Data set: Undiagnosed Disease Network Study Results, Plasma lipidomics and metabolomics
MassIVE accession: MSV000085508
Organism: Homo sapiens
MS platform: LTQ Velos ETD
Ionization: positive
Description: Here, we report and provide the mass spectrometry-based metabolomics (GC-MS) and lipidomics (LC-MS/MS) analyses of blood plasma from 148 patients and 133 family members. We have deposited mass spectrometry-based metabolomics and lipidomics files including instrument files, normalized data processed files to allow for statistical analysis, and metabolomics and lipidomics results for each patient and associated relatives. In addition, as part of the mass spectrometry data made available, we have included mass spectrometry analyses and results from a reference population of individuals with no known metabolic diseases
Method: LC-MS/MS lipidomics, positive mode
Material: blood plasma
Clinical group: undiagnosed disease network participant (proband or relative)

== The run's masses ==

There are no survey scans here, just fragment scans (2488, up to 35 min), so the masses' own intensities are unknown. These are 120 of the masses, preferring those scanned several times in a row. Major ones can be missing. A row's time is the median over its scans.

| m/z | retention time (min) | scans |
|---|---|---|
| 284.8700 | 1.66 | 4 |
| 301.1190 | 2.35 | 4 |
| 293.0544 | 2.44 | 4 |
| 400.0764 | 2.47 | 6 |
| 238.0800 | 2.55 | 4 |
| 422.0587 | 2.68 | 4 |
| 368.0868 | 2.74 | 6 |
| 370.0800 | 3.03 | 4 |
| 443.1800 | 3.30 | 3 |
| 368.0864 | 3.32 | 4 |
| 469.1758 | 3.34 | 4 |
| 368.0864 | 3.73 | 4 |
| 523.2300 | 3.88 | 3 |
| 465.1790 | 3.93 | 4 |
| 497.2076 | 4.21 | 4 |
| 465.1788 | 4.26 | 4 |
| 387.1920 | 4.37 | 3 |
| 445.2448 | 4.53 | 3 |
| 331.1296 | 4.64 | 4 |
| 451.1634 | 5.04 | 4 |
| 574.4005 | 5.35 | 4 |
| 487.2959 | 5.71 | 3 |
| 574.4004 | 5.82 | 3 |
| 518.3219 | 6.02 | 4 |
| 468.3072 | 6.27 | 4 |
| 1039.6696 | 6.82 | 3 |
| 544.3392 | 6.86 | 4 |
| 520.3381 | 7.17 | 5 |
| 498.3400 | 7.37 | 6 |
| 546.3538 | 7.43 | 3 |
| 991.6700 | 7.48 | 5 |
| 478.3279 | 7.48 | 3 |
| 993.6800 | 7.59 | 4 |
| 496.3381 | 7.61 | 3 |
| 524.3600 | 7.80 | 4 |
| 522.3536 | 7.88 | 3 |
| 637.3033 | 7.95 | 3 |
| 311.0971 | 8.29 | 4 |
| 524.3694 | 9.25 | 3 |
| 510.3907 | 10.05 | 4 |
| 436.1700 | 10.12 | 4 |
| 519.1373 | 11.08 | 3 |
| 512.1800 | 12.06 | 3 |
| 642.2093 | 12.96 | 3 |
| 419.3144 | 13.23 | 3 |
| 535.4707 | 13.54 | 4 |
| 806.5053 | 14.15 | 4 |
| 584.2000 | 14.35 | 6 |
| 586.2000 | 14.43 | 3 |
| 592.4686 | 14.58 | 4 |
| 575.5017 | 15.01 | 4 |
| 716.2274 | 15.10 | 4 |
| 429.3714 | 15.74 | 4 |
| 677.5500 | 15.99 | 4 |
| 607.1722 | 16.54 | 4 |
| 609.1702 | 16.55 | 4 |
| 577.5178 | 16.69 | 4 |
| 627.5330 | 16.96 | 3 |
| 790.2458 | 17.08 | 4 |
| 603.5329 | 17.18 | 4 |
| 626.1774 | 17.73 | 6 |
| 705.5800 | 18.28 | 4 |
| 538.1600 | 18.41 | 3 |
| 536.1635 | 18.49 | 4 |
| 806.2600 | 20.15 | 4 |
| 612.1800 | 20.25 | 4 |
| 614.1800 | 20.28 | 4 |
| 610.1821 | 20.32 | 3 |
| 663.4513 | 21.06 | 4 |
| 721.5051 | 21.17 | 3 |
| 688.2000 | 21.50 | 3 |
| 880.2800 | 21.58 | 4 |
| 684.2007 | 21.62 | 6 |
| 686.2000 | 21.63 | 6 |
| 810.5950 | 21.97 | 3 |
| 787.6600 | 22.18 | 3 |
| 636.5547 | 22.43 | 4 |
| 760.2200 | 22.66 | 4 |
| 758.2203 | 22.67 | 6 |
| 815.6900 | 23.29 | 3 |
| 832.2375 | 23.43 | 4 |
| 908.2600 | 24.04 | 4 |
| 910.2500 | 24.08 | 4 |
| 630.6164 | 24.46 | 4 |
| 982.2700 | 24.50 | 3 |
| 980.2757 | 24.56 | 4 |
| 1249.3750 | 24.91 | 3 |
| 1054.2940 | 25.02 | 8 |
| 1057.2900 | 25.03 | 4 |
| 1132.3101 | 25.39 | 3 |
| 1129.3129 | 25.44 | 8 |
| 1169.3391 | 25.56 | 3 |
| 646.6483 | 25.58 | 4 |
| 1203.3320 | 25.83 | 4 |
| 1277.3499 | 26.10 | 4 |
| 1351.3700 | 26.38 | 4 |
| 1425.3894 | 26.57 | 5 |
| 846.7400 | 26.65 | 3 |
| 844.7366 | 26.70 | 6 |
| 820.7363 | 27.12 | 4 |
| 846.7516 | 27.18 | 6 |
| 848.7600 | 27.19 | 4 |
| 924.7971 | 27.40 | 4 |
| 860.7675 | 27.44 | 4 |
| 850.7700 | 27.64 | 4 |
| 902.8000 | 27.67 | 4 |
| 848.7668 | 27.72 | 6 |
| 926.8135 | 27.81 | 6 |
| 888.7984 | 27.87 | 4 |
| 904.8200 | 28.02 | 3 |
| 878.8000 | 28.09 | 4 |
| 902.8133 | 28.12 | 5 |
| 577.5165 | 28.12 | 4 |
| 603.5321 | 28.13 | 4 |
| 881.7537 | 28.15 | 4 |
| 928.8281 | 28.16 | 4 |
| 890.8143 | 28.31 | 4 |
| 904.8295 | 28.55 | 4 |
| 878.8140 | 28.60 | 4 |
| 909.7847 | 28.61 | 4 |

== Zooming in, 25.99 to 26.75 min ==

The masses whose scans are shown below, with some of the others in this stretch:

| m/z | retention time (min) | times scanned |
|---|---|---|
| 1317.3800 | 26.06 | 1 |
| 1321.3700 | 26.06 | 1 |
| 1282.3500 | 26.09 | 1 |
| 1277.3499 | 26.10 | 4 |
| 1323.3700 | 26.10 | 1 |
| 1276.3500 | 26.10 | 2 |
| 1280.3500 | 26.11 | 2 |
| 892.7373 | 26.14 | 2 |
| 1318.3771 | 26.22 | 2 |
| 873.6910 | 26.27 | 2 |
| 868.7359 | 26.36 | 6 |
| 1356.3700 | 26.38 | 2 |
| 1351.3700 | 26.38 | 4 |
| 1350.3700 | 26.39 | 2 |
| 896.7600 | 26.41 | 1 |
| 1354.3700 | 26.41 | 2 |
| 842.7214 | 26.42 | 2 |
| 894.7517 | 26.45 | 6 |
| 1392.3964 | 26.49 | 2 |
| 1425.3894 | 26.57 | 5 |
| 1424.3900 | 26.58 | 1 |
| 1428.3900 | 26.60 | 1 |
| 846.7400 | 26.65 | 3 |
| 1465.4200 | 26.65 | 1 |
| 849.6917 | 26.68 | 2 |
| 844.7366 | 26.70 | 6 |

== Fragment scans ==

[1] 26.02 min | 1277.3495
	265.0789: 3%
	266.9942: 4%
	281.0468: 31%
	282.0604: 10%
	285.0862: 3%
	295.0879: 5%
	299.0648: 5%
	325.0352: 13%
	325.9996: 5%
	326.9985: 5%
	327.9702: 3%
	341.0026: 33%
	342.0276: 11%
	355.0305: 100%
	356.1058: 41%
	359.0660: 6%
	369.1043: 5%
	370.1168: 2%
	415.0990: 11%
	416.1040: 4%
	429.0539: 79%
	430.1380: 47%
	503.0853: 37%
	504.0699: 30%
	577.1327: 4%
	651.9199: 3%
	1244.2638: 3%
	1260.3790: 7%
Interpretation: Reads as siloxane background ion. A better scan would help confirm this.

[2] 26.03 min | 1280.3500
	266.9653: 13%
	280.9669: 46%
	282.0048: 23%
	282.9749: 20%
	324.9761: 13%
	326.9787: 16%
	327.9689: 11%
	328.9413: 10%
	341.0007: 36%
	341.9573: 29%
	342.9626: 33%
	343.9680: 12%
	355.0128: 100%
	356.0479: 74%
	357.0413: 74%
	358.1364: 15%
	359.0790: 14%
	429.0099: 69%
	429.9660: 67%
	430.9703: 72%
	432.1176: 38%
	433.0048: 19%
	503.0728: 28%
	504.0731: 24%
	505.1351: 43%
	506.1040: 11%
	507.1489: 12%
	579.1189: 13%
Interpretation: Reads as siloxane background ion. A better scan would help confirm this.

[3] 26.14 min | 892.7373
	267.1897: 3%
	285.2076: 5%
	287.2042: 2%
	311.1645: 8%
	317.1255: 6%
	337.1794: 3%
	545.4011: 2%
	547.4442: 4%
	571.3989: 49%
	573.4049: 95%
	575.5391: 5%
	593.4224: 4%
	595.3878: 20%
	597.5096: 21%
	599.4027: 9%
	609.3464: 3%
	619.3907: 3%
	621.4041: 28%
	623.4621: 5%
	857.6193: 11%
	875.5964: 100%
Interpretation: The ion is C57H98NO6+. A better scan would help confirm this.

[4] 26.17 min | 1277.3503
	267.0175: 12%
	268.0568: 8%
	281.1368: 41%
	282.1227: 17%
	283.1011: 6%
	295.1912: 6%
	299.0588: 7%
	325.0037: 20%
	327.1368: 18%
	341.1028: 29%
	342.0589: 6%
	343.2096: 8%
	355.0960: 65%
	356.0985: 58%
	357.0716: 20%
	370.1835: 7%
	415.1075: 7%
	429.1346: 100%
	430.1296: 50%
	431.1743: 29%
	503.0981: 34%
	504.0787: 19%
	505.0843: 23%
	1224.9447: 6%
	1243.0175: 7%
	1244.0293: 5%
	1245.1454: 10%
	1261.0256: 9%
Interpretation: Reads as siloxane background ion. A better scan would help confirm this.

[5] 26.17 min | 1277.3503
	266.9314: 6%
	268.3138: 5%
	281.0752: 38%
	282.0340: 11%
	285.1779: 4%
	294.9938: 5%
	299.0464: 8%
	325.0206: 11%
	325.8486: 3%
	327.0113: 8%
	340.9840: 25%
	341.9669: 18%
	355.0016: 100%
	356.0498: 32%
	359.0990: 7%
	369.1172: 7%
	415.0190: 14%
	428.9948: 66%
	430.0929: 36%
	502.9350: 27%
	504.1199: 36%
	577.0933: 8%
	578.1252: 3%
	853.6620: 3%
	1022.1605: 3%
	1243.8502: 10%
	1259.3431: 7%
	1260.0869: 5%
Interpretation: Reads as siloxane background ion. A better scan would help confirm this.

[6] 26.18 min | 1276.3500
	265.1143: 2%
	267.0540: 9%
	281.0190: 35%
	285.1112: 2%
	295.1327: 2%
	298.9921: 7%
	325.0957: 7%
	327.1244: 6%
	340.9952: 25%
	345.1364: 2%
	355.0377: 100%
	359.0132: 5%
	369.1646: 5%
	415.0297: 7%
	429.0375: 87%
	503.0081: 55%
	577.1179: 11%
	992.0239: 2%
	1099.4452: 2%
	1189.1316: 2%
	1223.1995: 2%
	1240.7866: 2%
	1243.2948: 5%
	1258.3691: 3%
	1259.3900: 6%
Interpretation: Reads as siloxane background ion. A better scan would help confirm this.

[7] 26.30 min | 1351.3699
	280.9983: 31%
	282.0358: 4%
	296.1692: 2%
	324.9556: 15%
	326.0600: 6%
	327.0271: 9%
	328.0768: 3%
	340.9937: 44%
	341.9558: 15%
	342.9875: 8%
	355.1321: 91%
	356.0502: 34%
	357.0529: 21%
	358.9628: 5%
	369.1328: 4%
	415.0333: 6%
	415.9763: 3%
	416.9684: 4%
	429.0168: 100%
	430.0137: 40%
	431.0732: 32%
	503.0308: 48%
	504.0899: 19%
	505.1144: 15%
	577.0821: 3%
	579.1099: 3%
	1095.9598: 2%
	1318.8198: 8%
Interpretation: Reads as siloxane background ion. A better scan would help confirm this.

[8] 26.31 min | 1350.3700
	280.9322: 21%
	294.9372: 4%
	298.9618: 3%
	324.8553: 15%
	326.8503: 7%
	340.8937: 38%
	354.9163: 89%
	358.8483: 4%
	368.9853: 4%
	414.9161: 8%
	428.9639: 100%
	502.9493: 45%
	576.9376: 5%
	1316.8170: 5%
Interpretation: Reads as siloxane background ion. A better scan would help confirm this.

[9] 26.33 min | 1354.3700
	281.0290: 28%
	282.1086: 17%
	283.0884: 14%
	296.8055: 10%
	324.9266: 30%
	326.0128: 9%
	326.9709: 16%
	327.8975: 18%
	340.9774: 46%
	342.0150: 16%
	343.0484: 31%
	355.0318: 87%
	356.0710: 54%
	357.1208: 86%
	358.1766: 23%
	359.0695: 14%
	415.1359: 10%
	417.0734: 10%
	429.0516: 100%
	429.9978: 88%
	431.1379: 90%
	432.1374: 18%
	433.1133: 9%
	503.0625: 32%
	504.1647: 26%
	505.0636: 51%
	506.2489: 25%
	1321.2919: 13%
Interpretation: Reads as siloxane background ion. A better scan would help confirm this.

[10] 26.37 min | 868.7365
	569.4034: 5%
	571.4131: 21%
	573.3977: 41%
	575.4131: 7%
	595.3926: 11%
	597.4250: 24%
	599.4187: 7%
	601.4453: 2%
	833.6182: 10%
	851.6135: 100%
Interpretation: Ion formula probably C55H98NO6+. A better scan would help confirm this. Some main peaks are unassigned, so the spectrum may be mixed.

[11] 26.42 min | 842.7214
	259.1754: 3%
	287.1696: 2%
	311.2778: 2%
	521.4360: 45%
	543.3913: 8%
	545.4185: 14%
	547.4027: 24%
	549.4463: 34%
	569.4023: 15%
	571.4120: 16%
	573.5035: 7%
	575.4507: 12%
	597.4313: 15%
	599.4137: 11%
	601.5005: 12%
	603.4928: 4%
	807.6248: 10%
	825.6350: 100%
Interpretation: The ion is C53H96NO6+. A better scan would help confirm this. Some main peaks are unassigned, so the spectrum may be mixed.

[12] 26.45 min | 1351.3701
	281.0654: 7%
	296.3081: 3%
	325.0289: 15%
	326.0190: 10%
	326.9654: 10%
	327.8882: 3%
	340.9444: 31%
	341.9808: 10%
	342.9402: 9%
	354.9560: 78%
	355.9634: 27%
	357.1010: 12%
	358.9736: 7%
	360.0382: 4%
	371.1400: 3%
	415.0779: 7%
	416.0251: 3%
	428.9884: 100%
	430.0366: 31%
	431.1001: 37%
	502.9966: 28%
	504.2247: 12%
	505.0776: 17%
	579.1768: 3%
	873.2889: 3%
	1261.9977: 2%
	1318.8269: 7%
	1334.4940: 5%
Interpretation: Reads as siloxane background ion. A better scan would help confirm this.

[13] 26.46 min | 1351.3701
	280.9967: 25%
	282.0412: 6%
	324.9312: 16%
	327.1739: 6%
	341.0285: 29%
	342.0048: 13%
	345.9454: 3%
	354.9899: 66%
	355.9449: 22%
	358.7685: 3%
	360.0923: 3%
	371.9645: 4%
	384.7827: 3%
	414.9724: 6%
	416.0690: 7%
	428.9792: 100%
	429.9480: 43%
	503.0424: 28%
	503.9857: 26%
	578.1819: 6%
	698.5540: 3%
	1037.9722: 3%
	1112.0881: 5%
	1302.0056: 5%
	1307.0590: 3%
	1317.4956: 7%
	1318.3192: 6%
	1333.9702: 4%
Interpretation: Reads as siloxane background ion. A better scan would help confirm this.

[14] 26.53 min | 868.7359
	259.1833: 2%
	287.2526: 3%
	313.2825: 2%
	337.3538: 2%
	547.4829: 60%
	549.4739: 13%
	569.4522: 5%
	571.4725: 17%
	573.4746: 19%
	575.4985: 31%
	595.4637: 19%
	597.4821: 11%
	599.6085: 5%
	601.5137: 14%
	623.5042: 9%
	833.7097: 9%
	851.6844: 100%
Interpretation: The ion is C55H98NO6+.

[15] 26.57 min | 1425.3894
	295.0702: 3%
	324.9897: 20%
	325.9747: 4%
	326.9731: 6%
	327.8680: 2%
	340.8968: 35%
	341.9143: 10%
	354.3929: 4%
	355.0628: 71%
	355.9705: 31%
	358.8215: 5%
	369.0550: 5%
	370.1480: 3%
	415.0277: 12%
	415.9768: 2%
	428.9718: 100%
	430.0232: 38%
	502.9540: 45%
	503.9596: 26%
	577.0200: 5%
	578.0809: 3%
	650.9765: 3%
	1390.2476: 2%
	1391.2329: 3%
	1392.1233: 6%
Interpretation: Reads as siloxane background ion. A better scan would help confirm this.

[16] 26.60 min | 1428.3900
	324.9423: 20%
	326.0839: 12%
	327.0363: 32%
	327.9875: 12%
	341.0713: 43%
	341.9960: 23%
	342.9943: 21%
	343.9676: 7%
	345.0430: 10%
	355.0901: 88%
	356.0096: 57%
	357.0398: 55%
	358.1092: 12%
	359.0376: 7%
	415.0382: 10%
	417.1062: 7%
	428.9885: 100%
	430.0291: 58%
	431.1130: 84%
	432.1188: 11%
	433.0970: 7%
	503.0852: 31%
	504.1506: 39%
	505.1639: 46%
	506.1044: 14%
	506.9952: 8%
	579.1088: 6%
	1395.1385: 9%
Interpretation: Reads as siloxane background ion. A better scan would help confirm this.

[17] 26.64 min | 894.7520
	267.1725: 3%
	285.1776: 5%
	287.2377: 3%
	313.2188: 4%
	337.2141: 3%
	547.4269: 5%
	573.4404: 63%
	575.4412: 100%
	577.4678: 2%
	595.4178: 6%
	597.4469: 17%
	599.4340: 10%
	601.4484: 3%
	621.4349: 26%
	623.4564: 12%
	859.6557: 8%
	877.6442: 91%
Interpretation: Ion formula probably C57H100NO6+. Some main peaks are unassigned, so the spectrum may be mixed.

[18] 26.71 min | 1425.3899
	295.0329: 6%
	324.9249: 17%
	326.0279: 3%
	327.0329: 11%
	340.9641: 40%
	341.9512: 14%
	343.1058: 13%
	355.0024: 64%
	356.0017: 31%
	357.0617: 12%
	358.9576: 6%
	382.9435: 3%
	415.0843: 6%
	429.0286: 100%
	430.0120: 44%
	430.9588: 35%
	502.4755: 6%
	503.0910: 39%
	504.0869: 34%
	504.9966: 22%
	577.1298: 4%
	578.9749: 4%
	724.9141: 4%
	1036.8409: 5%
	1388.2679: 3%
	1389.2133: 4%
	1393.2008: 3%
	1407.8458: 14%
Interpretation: Reads as siloxane background ion. A better scan would help confirm this.

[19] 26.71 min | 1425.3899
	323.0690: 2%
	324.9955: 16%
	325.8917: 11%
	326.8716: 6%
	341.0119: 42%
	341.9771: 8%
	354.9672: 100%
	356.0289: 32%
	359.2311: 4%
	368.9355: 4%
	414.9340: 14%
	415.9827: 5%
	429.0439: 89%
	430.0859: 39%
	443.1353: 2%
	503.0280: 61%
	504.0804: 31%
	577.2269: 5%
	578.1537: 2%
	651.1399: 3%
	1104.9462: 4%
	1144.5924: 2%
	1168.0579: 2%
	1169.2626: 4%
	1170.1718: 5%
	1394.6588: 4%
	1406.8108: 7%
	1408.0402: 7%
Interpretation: Reads as siloxane background ion. A better scan would help confirm this.

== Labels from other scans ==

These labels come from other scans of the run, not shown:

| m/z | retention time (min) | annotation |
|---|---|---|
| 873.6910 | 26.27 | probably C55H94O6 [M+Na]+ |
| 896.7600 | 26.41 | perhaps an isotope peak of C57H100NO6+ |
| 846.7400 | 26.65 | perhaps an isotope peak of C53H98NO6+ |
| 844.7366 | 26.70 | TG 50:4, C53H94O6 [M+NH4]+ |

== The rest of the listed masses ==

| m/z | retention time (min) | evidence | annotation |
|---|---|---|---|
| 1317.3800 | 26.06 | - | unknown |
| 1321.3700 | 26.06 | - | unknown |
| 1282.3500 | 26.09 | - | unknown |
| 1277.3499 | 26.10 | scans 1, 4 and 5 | probably a siloxane background ion |
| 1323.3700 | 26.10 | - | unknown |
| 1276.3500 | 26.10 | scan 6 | probably a siloxane background ion |
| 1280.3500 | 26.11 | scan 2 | probably a siloxane background ion |
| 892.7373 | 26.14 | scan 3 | probably C57H98NO6+ |
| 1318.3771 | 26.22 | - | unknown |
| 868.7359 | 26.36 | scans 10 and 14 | tentatively C55H98NO6+ (the spectrum may be mixed) |
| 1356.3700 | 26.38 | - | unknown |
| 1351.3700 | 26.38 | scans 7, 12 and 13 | probably a siloxane background ion |
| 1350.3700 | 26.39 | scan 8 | probably a siloxane background ion |
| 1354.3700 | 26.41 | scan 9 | probably a siloxane background ion |
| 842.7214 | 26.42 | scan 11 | probably C53H96NO6+ (the spectrum may be mixed) |
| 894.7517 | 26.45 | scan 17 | tentatively C57H100NO6+ (the spectrum may be mixed) |
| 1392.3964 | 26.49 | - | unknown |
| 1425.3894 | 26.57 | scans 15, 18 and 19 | probably a siloxane background ion |
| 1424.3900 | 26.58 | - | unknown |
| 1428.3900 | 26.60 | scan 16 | probably a siloxane background ion |
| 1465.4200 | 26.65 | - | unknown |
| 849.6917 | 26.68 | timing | probably [M+Na]+ of the molecule that gives 844.7366 (TG 50:4) |

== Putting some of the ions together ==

- At 26.70 min, 2 masses probably come from one molecule, TG 50:4 (C53H94O6): 844.7366 [M+NH4]+ and 849.6917 [M+Na]+.